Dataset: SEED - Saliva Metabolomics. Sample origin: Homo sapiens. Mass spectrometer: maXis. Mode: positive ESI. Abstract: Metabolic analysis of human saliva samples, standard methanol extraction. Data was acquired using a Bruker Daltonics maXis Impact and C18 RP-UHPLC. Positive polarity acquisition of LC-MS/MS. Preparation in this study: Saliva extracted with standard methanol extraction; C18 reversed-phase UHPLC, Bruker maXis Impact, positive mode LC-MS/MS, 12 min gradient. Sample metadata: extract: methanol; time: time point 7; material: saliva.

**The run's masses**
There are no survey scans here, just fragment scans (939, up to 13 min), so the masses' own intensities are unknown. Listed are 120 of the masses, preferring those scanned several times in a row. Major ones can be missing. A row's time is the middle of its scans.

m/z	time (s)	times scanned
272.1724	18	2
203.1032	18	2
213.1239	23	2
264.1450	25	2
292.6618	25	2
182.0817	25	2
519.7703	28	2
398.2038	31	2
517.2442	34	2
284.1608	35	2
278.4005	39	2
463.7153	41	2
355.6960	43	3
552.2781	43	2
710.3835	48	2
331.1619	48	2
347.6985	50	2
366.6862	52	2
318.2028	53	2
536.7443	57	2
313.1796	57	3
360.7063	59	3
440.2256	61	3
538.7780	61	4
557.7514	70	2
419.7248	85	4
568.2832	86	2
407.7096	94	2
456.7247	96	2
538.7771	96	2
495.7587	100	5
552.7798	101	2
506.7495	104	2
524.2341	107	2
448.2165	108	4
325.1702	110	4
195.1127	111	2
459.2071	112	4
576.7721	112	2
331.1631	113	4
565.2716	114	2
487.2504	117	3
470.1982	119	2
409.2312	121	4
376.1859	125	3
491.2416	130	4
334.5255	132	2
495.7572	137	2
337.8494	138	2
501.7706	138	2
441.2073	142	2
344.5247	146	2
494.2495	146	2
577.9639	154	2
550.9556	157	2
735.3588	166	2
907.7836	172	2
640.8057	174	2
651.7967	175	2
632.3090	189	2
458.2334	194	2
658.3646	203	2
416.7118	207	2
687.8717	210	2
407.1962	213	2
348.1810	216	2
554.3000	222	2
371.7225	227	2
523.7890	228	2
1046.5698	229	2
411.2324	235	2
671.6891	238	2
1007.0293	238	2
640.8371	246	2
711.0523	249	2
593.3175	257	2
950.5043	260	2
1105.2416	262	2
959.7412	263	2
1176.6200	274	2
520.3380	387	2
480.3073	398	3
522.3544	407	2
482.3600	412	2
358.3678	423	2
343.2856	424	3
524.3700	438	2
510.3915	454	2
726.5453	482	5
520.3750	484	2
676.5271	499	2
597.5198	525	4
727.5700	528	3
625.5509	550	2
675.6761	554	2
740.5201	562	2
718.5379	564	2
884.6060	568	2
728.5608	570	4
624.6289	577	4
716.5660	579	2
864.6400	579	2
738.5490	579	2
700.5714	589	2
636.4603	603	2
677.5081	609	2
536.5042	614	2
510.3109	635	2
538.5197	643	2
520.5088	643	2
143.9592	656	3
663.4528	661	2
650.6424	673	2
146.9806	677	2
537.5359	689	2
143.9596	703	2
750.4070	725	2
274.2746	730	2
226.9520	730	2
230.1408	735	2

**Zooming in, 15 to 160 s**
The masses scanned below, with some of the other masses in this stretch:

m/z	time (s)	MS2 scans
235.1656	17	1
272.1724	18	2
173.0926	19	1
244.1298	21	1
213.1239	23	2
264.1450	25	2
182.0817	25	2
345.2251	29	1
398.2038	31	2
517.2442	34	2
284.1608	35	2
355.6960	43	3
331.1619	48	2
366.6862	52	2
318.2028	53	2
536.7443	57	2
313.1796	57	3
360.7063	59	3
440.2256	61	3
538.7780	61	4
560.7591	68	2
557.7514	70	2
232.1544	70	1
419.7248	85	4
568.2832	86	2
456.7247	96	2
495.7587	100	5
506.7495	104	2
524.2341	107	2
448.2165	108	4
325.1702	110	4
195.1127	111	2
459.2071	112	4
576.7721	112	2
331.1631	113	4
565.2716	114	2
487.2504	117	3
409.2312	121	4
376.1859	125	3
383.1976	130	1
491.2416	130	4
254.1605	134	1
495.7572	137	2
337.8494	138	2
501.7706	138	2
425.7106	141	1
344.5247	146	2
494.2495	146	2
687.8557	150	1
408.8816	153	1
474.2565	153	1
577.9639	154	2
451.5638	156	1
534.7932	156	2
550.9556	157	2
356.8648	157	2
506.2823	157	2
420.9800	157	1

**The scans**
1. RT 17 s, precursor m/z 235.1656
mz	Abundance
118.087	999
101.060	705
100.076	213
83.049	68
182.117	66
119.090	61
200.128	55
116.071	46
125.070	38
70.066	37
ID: The ion is C10H23N2O4+.
Fragment ions: m/z 200.128 C10H18NO3+ (loss of H2O + NH3) | m/z 182.117 C10H16NO2+ (loss of 2 H2O + NH3) | m/z 118.087 C5H12NO2+ (loss of C5H11NO2) | m/z 116.071 C5H10NO2+ (loss of C5H13NO2) | m/z 101.060 C5H9O2+ (loss of C5H14N2O2) | m/z 100.076 C5H10NO+ (loss of C5H13NO3) | m/z 83.049 C5H7O+

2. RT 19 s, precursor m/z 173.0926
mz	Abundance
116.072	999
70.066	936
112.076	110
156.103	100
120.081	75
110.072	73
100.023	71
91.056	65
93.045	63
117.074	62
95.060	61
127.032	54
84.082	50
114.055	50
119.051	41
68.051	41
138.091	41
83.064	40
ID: [M+H]+ of C7H12N2O3: Glycyl-L-proline, NCC(=O)N1CCCC1C(=O)O, or an isomer much like it. Class: Carboxylic acids and derivatives.
Fragment ions: m/z 116.072 C5H10NO2+ (loss of C2H3NO) | m/z 114.055 C5H8NO2+ (loss of C2H5NO) | m/z 112.076 C6H10NO+ (loss of CH3NO2) | m/z 95.060 C5H7N2+ (loss of C2H6O3) | m/z 93.045 C5H5N2+ | m/z 84.082 C5H10N+ (loss of C2H3NO3) | m/z 70.066 C4H8N+ (loss of C3H5NO3)

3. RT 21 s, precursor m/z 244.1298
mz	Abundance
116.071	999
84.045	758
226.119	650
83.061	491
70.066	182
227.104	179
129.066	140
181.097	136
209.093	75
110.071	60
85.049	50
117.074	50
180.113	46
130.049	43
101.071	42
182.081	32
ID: The ion is C10H18N3O4+. Class: Carboxylic acids and derivatives.
Fragment ions: m/z 227.104 C10H15N2O4+ (loss of NH3) | m/z 226.119 C10H16N3O3+ (loss of H2O) | m/z 209.093 C10H13N2O3+ (loss of H2O + NH3) | m/z 181.097 C9H13N2O2+ (loss of CH5NO2) | m/z 180.113 C9H14N3O+ (loss of CH2O2 + H2O) | m/z 129.066 C5H9N2O2+ (loss of C5H9NO2) | m/z 116.071 C5H10NO2+ (loss of C5H8N2O2) | m/z 110.071 C5H8N3+ (loss of C5H10O4) | m/z 101.071 C4H9N2O+ (loss of C6H9NO3) | m/z 84.045 C4H6NO+ (loss of C6H12N2O3) | m/z 83.061 C4H7N2+ (loss of C6H11NO4) | m/z 70.066 C4H8N+ (loss of C6H10N2O4)

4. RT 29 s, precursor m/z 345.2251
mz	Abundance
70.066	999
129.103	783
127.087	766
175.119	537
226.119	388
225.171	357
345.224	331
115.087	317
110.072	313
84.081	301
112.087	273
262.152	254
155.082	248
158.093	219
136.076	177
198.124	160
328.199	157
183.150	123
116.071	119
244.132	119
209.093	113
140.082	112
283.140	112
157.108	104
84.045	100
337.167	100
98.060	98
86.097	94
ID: Ion C14H29N6O4+, likely [M+H]+ of C14H28N6O4; structure open. Class: Polypeptides.
Fragment ions: m/z 345.224 precursor | m/z 328.199 C14H26N5O4+ (loss of NH3) | m/z 262.152 C9H20N5O4+ (loss of C5H9N) | m/z 244.132 C13H16N4O+• | m/z 226.119 C10H16N3O3+ (loss of C4H13N3O) | m/z 225.171 C11H21N4O+ (loss of C3H8N2O3) | m/z 198.124 C9H16N3O2+ (loss of C5H13N3O2) | m/z 183.150 C10H19N2O+ (loss of C4H10N4O3) | m/z 175.119 C6H15N4O2+ (loss of C8H14N2O2) | m/z 158.093 C6H12N3O2+ (loss of C8H17N3O2) | m/z 157.108 C6H13N4O+ (loss of C8H16N2O3) | m/z 155.082 C7H11N2O2+ (loss of C7H18N4O2) | m/z 140.082 C6H10N3O+ | m/z 136.076 C8H10NO+ | m/z 129.103 C6H13N2O+ | m/z 127.087 C6H11N2O+ | m/z 116.071 C5H10NO2+ | m/z 115.087 C5H11N2O+ | m/z 112.087 C5H10N3+ | m/z 110.072 C5H8N3+ | m/z 98.060 C5H8NO+ | m/z 86.097 C5H12N+ | m/z 84.081 C5H10N+ | m/z 84.045 C4H6NO+ | m/z 70.066 C4H8N+
Candidates for C14H28N6O4 [M+H]+, with the chance of each: Arg-Ile-Gly, CCC(C)C(NC(=O)C(N)CCCN=C(N)N)C(=O)NCC(=O)O: 7% | Arg-Leu-Gly, CC(C)CC(NC(=O)C(N)CCCN=C(N)N)C(=O)NCC(=O)O: 5% | none of these: 88%

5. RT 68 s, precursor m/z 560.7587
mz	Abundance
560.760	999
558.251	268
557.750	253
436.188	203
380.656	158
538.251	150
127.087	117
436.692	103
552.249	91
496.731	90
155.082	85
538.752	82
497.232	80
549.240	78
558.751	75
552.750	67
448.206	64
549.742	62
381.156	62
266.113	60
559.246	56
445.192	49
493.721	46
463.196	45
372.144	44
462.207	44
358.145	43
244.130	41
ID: By mass alone: 127.087 C6H11N2O+.

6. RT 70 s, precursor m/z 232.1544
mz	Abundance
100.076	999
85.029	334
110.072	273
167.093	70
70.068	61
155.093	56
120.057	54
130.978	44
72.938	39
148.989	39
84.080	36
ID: The ion is C11H22NO4+.
Fragment ions: m/z 100.076 C5H10NO+ (loss of C6H12O3) | m/z 85.029 C4H5O2+ (loss of C7H17NO2)

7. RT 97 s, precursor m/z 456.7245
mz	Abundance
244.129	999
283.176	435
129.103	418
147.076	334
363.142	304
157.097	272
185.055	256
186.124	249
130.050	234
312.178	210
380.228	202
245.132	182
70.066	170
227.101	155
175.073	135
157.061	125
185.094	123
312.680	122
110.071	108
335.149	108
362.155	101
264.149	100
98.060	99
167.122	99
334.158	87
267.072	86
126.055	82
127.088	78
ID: By mass alone: 147.076 C5H11N2O3+, 130.050 C5H8NO3+, 129.103 C6H13N2O+, 110.071 C5H8N3+, 70.066 C4H8N+. Often a marker: 70.066 (proline immonium); isomers are possible.

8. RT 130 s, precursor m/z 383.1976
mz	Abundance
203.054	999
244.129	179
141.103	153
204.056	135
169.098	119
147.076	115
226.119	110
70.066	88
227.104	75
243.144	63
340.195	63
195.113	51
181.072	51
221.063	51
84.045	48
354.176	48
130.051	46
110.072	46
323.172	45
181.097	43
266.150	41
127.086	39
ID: By mass alone: 147.076 C5H11N2O3+, 70.066 C4H8N+.

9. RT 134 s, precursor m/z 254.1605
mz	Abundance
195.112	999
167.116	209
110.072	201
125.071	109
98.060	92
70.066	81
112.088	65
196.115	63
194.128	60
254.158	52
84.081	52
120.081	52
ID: Ion C11H20N5O2+, likely [M+H]+ of C11H19N5O2; structure open. Class: Carboxylic acids and derivatives.
Fragment ions: m/z 195.112 C10H15N2O2+ (loss of CH5N3) | m/z 194.128 C10H16N3O+ (loss of CH4N2O) | m/z 167.116 C7H13N5+• | m/z 125.071 C6H9N2O+ (loss of C5H11N3O) | m/z 120.081 C8H10N+ (loss of C3H10N4O2) | m/z 110.072 C5H8N3+ (loss of C6H12N2O2) | m/z 98.060 C5H8NO+ (loss of C6H12N4O) | m/z 84.081 C5H10N+ (loss of C6H10N4O2) | m/z 70.066 C4H8N+ (loss of C7H12N4O2)
Candidates for C11H19N5O2 [M+H]+, with the chance of each: Verpacamide A, NC(N)=NCCCC1NC(=O)C2CCCN2C1=O: 35% | none of these: 65%

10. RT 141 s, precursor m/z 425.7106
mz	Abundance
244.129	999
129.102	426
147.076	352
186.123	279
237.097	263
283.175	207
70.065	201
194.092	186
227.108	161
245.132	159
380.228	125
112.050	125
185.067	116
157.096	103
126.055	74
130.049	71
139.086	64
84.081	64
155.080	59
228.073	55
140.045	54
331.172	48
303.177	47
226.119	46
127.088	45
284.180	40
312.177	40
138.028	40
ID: By mass alone: 147.076 C5H11N2O3+, 140.045 C5H6N3O2+, 130.049 C5H8NO3+, 84.081 C5H10N+, 70.065 C4H8N+. Often a marker: 70.065 (proline immonium); isomers are possible.

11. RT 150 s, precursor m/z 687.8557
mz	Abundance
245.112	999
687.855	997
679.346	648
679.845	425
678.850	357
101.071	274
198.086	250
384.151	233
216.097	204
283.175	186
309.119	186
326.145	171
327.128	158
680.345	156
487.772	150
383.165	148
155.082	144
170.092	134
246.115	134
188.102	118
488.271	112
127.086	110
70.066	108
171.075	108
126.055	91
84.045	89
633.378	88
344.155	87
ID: By mass alone: 101.071 C4H9N2O+, 84.045 C4H6NO+, 70.066 C4H8N+.

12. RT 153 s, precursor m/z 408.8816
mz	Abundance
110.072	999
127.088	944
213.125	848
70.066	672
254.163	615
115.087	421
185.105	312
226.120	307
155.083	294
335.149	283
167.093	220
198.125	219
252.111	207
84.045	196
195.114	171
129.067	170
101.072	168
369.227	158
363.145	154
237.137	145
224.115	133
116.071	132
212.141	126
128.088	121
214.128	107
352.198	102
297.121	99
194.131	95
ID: By mass alone: 127.088 C6H11N2O+, 116.071 C5H10NO2+, 115.087 C5H11N2O+, 101.072 C4H9N2O+, 84.045 C4H6NO+, 70.066 C4H8N+. Often a marker: 84.045 (glutamate or glutamine fragment), 70.066 (proline immonium); isomers are possible.

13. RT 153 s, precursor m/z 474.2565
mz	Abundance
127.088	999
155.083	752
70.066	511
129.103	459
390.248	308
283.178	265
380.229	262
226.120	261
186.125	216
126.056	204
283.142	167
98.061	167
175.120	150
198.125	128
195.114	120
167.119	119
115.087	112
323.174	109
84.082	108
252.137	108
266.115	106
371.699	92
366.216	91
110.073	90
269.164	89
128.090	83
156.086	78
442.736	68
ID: By mass alone: 129.103 C6H13N2O+, 127.088 C6H11N2O+, 126.056 C6H8NO2+, 115.087 C5H11N2O+, 84.082 C5H10N+, 70.066 C4H8N+. Often a marker: 70.066 (proline immonium); isomers are possible.

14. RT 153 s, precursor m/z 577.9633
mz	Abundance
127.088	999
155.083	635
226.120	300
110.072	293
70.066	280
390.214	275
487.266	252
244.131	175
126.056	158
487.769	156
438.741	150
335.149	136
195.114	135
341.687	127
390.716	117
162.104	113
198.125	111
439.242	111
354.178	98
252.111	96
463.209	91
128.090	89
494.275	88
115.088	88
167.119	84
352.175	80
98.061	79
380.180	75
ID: By mass alone: 167.119 C9H15N2O+, 127.088 C6H11N2O+, 126.056 C6H8NO2+, 115.088 C5H11N2O+, 98.061 C5H8NO+, 70.066 C4H8N+. Often a marker: 70.066 (proline immonium); isomers are possible.

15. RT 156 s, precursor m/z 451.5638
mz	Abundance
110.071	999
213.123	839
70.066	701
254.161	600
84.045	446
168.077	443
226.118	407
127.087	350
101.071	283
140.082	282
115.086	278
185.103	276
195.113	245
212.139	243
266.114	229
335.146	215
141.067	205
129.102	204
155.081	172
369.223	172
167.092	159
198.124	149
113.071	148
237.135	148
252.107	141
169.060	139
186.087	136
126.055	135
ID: By mass alone: 168.077 C7H10N3O2+, 140.082 C6H10N3O+, 115.086 C5H11N2O+, 113.071 C5H9N2O+, 101.071 C4H9N2O+, 84.045 C4H6NO+, 70.066 C4H8N+. Often a marker: 84.045 (glutamate or glutamine fragment), 70.066 (proline immonium); isomers are possible.

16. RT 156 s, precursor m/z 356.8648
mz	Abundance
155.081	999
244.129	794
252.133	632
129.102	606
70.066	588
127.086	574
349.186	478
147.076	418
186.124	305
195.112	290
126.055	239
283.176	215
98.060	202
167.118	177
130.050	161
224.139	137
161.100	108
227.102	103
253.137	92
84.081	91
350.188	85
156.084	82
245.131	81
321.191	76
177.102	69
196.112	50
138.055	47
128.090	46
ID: By mass alone: 147.076 C5H11N2O3+, 130.050 C5H8NO3+, 84.081 C5H10N+, 70.066 C4H8N+. Often a marker: 70.066 (proline immonium); isomers are possible.

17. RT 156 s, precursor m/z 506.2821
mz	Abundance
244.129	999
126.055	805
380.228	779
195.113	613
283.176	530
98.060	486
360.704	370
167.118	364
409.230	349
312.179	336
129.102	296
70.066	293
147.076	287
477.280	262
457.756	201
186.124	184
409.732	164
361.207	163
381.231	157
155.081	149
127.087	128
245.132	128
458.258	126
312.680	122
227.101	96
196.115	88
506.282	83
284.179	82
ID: By mass alone: 147.076 C5H11N2O3+, 70.066 C4H8N+. Often a marker: 70.066 (proline immonium); isomers are possible.

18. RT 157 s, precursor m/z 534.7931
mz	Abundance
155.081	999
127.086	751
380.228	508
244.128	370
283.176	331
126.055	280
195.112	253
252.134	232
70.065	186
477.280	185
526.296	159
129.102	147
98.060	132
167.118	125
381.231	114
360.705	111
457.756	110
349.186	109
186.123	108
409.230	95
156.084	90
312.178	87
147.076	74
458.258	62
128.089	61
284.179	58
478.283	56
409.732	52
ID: By mass alone: 147.076 C5H11N2O3+, 70.065 C4H8N+. Often a marker: 70.065 (proline immonium); isomers are possible.

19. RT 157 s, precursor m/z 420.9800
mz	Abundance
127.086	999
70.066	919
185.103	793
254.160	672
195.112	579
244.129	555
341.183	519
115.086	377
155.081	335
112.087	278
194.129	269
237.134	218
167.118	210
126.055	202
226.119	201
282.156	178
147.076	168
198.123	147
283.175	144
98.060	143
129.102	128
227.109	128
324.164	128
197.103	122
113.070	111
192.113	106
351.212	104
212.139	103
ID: By mass alone: 147.076 C5H11N2O3+, 115.086 C5H11N2O+, 113.070 C5H9N2O+, 70.066 C4H8N+. Often a marker: 70.066 (proline immonium); isomers are possible.

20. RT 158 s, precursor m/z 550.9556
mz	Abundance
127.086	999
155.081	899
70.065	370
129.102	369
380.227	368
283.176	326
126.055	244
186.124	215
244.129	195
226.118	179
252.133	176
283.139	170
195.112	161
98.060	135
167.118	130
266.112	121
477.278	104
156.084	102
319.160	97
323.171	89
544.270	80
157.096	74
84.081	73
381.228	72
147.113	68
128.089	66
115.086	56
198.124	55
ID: By mass alone: 147.113 C6H15N2O2+, 115.086 C5H11N2O+, 84.081 C5H10N+, 70.065 C4H8N+. Often a marker: 70.065 (proline immonium); isomers are possible.

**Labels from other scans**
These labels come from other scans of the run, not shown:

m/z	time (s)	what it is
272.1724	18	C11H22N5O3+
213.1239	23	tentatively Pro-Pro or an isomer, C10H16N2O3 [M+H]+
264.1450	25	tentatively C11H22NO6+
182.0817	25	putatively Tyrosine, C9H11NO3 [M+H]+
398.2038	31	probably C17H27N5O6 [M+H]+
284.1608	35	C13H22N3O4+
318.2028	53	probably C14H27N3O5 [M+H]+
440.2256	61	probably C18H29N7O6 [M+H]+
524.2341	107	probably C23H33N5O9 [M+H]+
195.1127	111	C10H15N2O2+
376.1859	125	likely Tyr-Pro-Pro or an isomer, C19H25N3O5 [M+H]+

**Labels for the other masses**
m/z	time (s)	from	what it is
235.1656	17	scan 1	C10H23N2O4+
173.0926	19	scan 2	Glycyl-L-proline or an isomer, C7H12N2O3 [M+H]+
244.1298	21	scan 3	C10H18N3O4+
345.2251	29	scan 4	probably C14H28N6O4 [M+H]+
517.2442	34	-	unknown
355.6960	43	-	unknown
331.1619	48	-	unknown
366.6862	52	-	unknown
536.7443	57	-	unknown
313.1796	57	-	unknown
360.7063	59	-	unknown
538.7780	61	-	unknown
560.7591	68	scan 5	unknown
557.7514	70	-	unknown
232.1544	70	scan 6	C11H22NO4+
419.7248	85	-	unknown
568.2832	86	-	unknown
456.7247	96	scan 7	unknown
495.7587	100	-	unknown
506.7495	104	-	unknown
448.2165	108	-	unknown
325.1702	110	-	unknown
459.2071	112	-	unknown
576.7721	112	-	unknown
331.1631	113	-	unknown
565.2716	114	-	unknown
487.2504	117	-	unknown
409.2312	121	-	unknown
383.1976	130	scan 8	unknown
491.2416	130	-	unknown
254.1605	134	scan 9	probably C11H19N5O2 [M+H]+
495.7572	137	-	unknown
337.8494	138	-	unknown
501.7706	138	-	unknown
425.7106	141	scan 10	unknown
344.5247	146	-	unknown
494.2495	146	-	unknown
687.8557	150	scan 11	unknown
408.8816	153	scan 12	unknown
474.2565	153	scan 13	unknown
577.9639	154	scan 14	unknown
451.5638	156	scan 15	unknown
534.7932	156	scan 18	unknown
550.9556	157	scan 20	unknown
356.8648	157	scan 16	unknown
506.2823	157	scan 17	unknown
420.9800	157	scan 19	unknown